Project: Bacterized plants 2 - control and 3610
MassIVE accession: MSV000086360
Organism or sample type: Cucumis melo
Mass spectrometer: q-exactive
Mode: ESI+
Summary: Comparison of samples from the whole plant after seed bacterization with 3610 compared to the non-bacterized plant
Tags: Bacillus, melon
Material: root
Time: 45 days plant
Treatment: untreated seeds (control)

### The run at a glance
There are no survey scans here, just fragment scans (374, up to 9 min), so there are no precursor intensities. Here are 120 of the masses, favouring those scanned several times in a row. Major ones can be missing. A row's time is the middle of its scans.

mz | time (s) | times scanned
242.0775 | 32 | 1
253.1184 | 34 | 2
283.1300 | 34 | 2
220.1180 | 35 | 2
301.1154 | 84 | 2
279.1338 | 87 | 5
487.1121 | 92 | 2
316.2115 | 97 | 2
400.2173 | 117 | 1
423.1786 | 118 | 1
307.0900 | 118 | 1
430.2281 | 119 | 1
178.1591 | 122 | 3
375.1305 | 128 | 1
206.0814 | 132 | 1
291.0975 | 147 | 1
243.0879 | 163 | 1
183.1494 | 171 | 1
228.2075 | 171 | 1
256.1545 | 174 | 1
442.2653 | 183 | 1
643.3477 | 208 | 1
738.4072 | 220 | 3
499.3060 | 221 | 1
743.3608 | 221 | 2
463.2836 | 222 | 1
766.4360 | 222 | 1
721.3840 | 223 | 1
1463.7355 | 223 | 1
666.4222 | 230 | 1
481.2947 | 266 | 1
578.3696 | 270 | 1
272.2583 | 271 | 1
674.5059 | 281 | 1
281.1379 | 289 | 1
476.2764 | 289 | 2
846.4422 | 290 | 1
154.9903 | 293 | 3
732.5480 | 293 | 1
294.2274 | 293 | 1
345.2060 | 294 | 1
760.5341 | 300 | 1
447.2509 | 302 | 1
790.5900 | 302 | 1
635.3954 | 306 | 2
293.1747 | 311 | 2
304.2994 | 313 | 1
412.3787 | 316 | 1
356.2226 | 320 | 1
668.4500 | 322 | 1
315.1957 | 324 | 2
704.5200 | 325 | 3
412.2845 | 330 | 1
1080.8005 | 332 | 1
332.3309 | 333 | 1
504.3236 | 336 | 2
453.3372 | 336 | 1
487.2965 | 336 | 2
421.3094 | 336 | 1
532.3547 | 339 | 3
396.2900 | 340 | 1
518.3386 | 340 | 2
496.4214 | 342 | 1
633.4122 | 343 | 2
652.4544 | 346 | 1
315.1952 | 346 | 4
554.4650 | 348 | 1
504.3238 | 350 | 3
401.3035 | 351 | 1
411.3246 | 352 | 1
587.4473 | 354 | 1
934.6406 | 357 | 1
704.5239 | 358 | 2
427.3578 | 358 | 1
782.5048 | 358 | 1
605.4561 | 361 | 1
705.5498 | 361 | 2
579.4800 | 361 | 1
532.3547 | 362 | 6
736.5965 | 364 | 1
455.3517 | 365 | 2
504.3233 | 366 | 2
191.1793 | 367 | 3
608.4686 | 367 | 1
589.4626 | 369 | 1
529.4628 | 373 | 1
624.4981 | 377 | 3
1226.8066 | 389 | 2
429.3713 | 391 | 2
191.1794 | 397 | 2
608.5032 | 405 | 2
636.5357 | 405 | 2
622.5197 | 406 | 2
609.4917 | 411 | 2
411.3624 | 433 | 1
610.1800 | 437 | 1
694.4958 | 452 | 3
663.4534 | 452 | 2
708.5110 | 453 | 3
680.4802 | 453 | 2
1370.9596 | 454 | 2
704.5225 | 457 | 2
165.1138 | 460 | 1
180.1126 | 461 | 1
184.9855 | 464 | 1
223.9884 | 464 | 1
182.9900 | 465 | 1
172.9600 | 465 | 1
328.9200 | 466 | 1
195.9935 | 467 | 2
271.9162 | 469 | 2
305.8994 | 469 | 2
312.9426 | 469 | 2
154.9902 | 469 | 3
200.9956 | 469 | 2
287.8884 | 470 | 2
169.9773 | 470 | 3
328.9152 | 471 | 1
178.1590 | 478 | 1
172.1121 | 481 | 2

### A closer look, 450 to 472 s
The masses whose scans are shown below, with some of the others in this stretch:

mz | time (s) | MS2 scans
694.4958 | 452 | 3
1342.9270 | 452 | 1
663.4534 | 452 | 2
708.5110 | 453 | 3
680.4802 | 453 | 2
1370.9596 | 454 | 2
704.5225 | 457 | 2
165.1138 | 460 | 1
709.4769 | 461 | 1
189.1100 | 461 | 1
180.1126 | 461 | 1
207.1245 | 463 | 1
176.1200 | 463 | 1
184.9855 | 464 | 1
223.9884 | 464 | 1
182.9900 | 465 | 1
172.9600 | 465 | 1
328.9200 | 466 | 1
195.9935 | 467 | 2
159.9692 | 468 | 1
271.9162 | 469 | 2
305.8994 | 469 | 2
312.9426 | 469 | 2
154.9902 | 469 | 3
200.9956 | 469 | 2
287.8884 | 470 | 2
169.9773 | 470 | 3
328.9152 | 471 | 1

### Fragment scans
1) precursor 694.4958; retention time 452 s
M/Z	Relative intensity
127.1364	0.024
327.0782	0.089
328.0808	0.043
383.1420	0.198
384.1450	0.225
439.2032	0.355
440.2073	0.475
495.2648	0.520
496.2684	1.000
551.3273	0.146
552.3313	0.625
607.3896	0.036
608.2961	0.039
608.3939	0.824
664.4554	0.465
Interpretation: Formula candidates: C36H74NO7P2+, score 0.10.

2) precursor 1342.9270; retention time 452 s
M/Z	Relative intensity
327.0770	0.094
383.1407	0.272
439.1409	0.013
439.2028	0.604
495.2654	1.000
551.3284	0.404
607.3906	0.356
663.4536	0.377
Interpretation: [2M+NH4]+ of C42H63O4P; best candidate, uncertain: Tris(2,4-di-tert-butylphenyl)phosphate, CC(C)(C)c1ccc(OP(=O)(Oc2ccc(C(C)(C)C)cc2C(C)(C)C)Oc2ccc(C(C)(C)C)cc2C(C)(C)C)c(C(C)(C)C)c1. Another ion of the same compound would help confirm this. Estimated probability 0.63.
Peaks: m/z 383.1407 C22H24O4P+

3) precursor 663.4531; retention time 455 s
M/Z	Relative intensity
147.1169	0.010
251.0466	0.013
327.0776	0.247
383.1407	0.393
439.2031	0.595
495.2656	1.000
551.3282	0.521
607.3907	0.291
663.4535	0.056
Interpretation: Comes out with scan 2, and together they fit one molecule, C42H63O4P, as [2M+NH4]+ there and [M+H]+ here. Putatively Tris(2,4-di-tert-butylphenyl)phosphate (C42H63O4P, [M+H]+): CC(C)(C)c1ccc(OP(=O)(Oc2ccc(C(C)(C)C)cc2C(C)(C)C)Oc2ccc(C(C)(C)C)cc2C(C)(C)C)c(C(C)(C)C)c1 Regioisomers cannot be ruled out by MS2. Class: Organic acids and derivatives > Organic phosphoric acids and derivatives.
Peaks: m/z 663.4535 C42H64O4P+ precursor; m/z 607.3907 C38H56O4P+ (C4H8 lost); m/z 551.3282 C34H48O4P+; m/z 495.2656 C30H40O4P+; m/z 439.2031 C26H32O4P+; m/z 383.1407 C22H24O4P+

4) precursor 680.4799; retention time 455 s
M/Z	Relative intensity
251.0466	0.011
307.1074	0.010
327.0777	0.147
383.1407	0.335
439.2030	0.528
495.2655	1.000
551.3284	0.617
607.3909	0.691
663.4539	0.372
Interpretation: Appears at about the same time as scan 3, and together they fit one molecule, C42H63O4P, as [M+H]+ there and [M+NH4]+ here. Likely Tris(2,4-di-tert-butylphenyl)phosphate, CC(C)(C)c1ccc(OP(=O)(Oc2ccc(C(C)(C)C)cc2C(C)(C)C)Oc2ccc(C(C)(C)C)cc2C(C)(C)C)c(C(C)(C)C)c1 (C42H63O4P, [M+NH4]+). Estimated probability 0.84. Likely class: Organic phosphoric acids and derivatives.
Peaks: m/z 663.4539 C42H64O4P+ (NH3 lost); m/z 607.3909 C38H56O4P+ (C4H11N lost); m/z 551.3284 C34H48O4P+; m/z 495.2655 C30H40O4P+; m/z 439.2030 C26H32O4P+; m/z 383.1407 C22H24O4P+; m/z 327.0777 C18H16O4P+
Candidates for C42H63O4P [M+NH4]+, with the chance of each: 84% Tris(2,4-di-tert-butylphenyl)phosphate, CC(C)(C)c1ccc(OP(=O)(Oc2ccc(C(C)(C)C)cc2C(C)(C)C)Oc2ccc(C(C)(C)C)cc2C(C)(C)C)c(C(C)(C)C)c1; 16% not listed

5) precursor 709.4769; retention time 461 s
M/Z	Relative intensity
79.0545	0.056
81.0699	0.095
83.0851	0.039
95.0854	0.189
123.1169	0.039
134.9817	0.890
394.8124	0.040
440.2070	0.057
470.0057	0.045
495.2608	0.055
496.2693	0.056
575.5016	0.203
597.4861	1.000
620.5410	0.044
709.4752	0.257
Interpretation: Ion C38H71NaO8P+, likely [M+Na]+ of C38H71O8P; structure open. Estimated probability 0.97. Likely class: Glycerophospholipids.
Peaks: m/z 709.4752 C38H71NaO8P+ precursor; m/z 134.9817 CH5NaO4P+; m/z 95.0854 C7H11+; m/z 81.0699 C6H9+; m/z 79.0545 C6H7+

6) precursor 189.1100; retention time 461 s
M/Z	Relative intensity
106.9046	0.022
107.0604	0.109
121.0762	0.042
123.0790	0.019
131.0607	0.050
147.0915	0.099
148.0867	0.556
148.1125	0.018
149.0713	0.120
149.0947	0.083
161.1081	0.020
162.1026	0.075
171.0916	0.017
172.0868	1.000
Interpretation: By mass alone: 107.0604 C6H7N2+.

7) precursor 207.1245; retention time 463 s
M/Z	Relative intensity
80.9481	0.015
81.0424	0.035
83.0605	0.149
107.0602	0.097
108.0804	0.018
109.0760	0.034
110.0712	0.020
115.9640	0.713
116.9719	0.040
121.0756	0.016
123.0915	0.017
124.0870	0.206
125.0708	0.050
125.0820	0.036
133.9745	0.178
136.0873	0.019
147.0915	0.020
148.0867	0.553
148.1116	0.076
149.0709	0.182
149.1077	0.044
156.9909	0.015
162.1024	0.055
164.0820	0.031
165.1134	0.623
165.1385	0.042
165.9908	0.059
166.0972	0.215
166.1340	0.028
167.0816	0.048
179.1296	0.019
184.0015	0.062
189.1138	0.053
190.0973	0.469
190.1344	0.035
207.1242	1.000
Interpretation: Ion formula C10H15N4O+; adduct and structure open. Estimated probability 1.00.
Peaks: m/z 207.1242 C10H15N4O+ precursor; m/z 190.0973 C10H12N3O+ (NH3 lost); m/z 189.1138 C10H13N4+ (H2O lost); m/z 166.0972 C8H12N3O+ (C2H3N lost); m/z 165.1134 C8H13N4+ (C2H2O lost); m/z 164.0820 C8H10N3O+ (C2H5N lost); m/z 162.1024 C9H12N3+ (CH3NO lost); m/z 149.1077 C9H13N2+ (CH2N2O lost); m/z 149.0709 C8H9N2O+ (C2H6N2 lost); m/z 148.0867 C8H10N3+ (C2H5NO lost); m/z 125.0820 C5H9N4+ (C5H6O lost); m/z 125.0708 C6H9N2O+ (C4H6N2 lost); m/z 124.0870 C6H10N3+ (C4H5NO lost); m/z 109.0760 C6H9N2+ (C4H6N2O lost); m/z 107.0602 C6H7N2+; m/z 83.0605 C4H7N2+

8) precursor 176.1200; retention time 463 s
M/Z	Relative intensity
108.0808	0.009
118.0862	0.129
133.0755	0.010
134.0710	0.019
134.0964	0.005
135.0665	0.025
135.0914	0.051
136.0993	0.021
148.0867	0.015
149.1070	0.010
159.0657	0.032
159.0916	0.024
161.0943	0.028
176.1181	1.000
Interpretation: Best ion formula, uncertain: C10H14N3+.

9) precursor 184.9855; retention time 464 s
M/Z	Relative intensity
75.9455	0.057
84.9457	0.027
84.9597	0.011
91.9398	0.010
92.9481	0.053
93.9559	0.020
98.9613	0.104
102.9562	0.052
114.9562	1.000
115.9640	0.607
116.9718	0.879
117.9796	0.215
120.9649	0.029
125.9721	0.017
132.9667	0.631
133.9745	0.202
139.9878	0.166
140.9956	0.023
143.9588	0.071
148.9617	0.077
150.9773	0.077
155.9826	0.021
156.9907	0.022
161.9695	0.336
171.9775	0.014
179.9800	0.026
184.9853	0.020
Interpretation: Likely inorganic or metal-containing ion. Estimated probability 0.80.

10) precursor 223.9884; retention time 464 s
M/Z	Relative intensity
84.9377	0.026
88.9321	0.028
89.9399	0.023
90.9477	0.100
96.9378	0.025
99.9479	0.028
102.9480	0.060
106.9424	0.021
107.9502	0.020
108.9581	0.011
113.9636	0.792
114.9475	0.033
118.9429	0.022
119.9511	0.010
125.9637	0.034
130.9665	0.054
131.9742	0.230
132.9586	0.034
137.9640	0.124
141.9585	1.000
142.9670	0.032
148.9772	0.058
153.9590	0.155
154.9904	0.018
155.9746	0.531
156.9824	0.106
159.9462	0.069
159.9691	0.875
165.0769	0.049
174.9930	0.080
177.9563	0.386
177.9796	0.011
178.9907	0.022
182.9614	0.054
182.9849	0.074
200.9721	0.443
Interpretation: Likely inorganic or metal-containing ion. Estimated probability 0.80.

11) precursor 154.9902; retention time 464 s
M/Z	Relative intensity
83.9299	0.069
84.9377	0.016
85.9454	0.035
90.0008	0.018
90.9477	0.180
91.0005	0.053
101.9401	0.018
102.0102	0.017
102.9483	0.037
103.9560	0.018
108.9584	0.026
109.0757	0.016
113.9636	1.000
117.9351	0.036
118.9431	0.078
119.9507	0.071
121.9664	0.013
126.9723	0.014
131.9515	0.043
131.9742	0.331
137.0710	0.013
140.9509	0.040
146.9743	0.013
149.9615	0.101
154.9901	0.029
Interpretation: Likely inorganic or metal-containing ion. Estimated probability 0.80.

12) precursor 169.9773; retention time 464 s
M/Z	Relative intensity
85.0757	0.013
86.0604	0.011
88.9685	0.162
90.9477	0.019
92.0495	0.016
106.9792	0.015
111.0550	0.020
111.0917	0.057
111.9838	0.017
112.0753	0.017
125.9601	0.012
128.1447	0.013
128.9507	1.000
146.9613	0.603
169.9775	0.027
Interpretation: Likely inorganic or metal-containing ion. Estimated probability 0.80.

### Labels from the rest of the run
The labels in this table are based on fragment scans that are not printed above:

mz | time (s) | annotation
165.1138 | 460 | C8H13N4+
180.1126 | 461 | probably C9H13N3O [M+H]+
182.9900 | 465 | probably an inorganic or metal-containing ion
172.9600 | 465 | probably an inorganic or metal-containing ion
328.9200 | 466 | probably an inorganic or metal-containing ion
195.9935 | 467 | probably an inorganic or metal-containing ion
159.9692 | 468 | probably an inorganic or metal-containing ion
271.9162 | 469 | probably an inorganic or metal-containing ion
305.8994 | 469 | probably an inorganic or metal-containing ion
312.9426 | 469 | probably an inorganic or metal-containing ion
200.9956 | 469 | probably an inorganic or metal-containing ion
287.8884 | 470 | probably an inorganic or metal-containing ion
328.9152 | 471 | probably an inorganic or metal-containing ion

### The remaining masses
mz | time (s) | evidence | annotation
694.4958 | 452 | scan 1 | unknown
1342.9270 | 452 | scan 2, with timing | probably [2M+NH4]+ of the molecule that gives 663.4534 (putatively Tris(2,4-di-tert-butylphenyl)phosphate), usually a lab contaminant
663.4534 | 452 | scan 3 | putatively Tris(2,4-di-tert-butylphenyl)phosphate, C42H63O4P [M+H]+, usually a lab contaminant
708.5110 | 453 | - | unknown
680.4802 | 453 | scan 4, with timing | probably [M+NH4]+ of the molecule that gives 663.4534 (putatively Tris(2,4-di-tert-butylphenyl)phosphate), usually a lab contaminant
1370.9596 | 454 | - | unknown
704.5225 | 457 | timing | probably [M+NH4]+ of the molecule that gives 709.4769 (C38H71O8P)
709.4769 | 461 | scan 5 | probably C38H71O8P [M+Na]+
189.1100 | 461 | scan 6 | unknown
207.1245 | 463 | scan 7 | C10H15N4O+
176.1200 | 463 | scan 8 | tentatively C10H14N3+
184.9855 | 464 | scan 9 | probably an inorganic or metal-containing ion
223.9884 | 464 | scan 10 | probably an inorganic or metal-containing ion
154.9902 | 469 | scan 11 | probably an inorganic or metal-containing ion
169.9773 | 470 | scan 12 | probably an inorganic or metal-containing ion

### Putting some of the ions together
- At 452 s, 3 masses probably come from one molecule, putatively Tris(2,4-di-tert-butylphenyl)phosphate (C42H63O4P), usually a lab contaminant: 663.4534 [M+H]+, 680.4802 [M+NH4]+ and 1342.9270 [2M+NH4]+.
- At 461 s, 2 masses probably come from one molecule, C38H71O8P: 709.4769 [M+Na]+ and 704.5225 [M+NH4]+.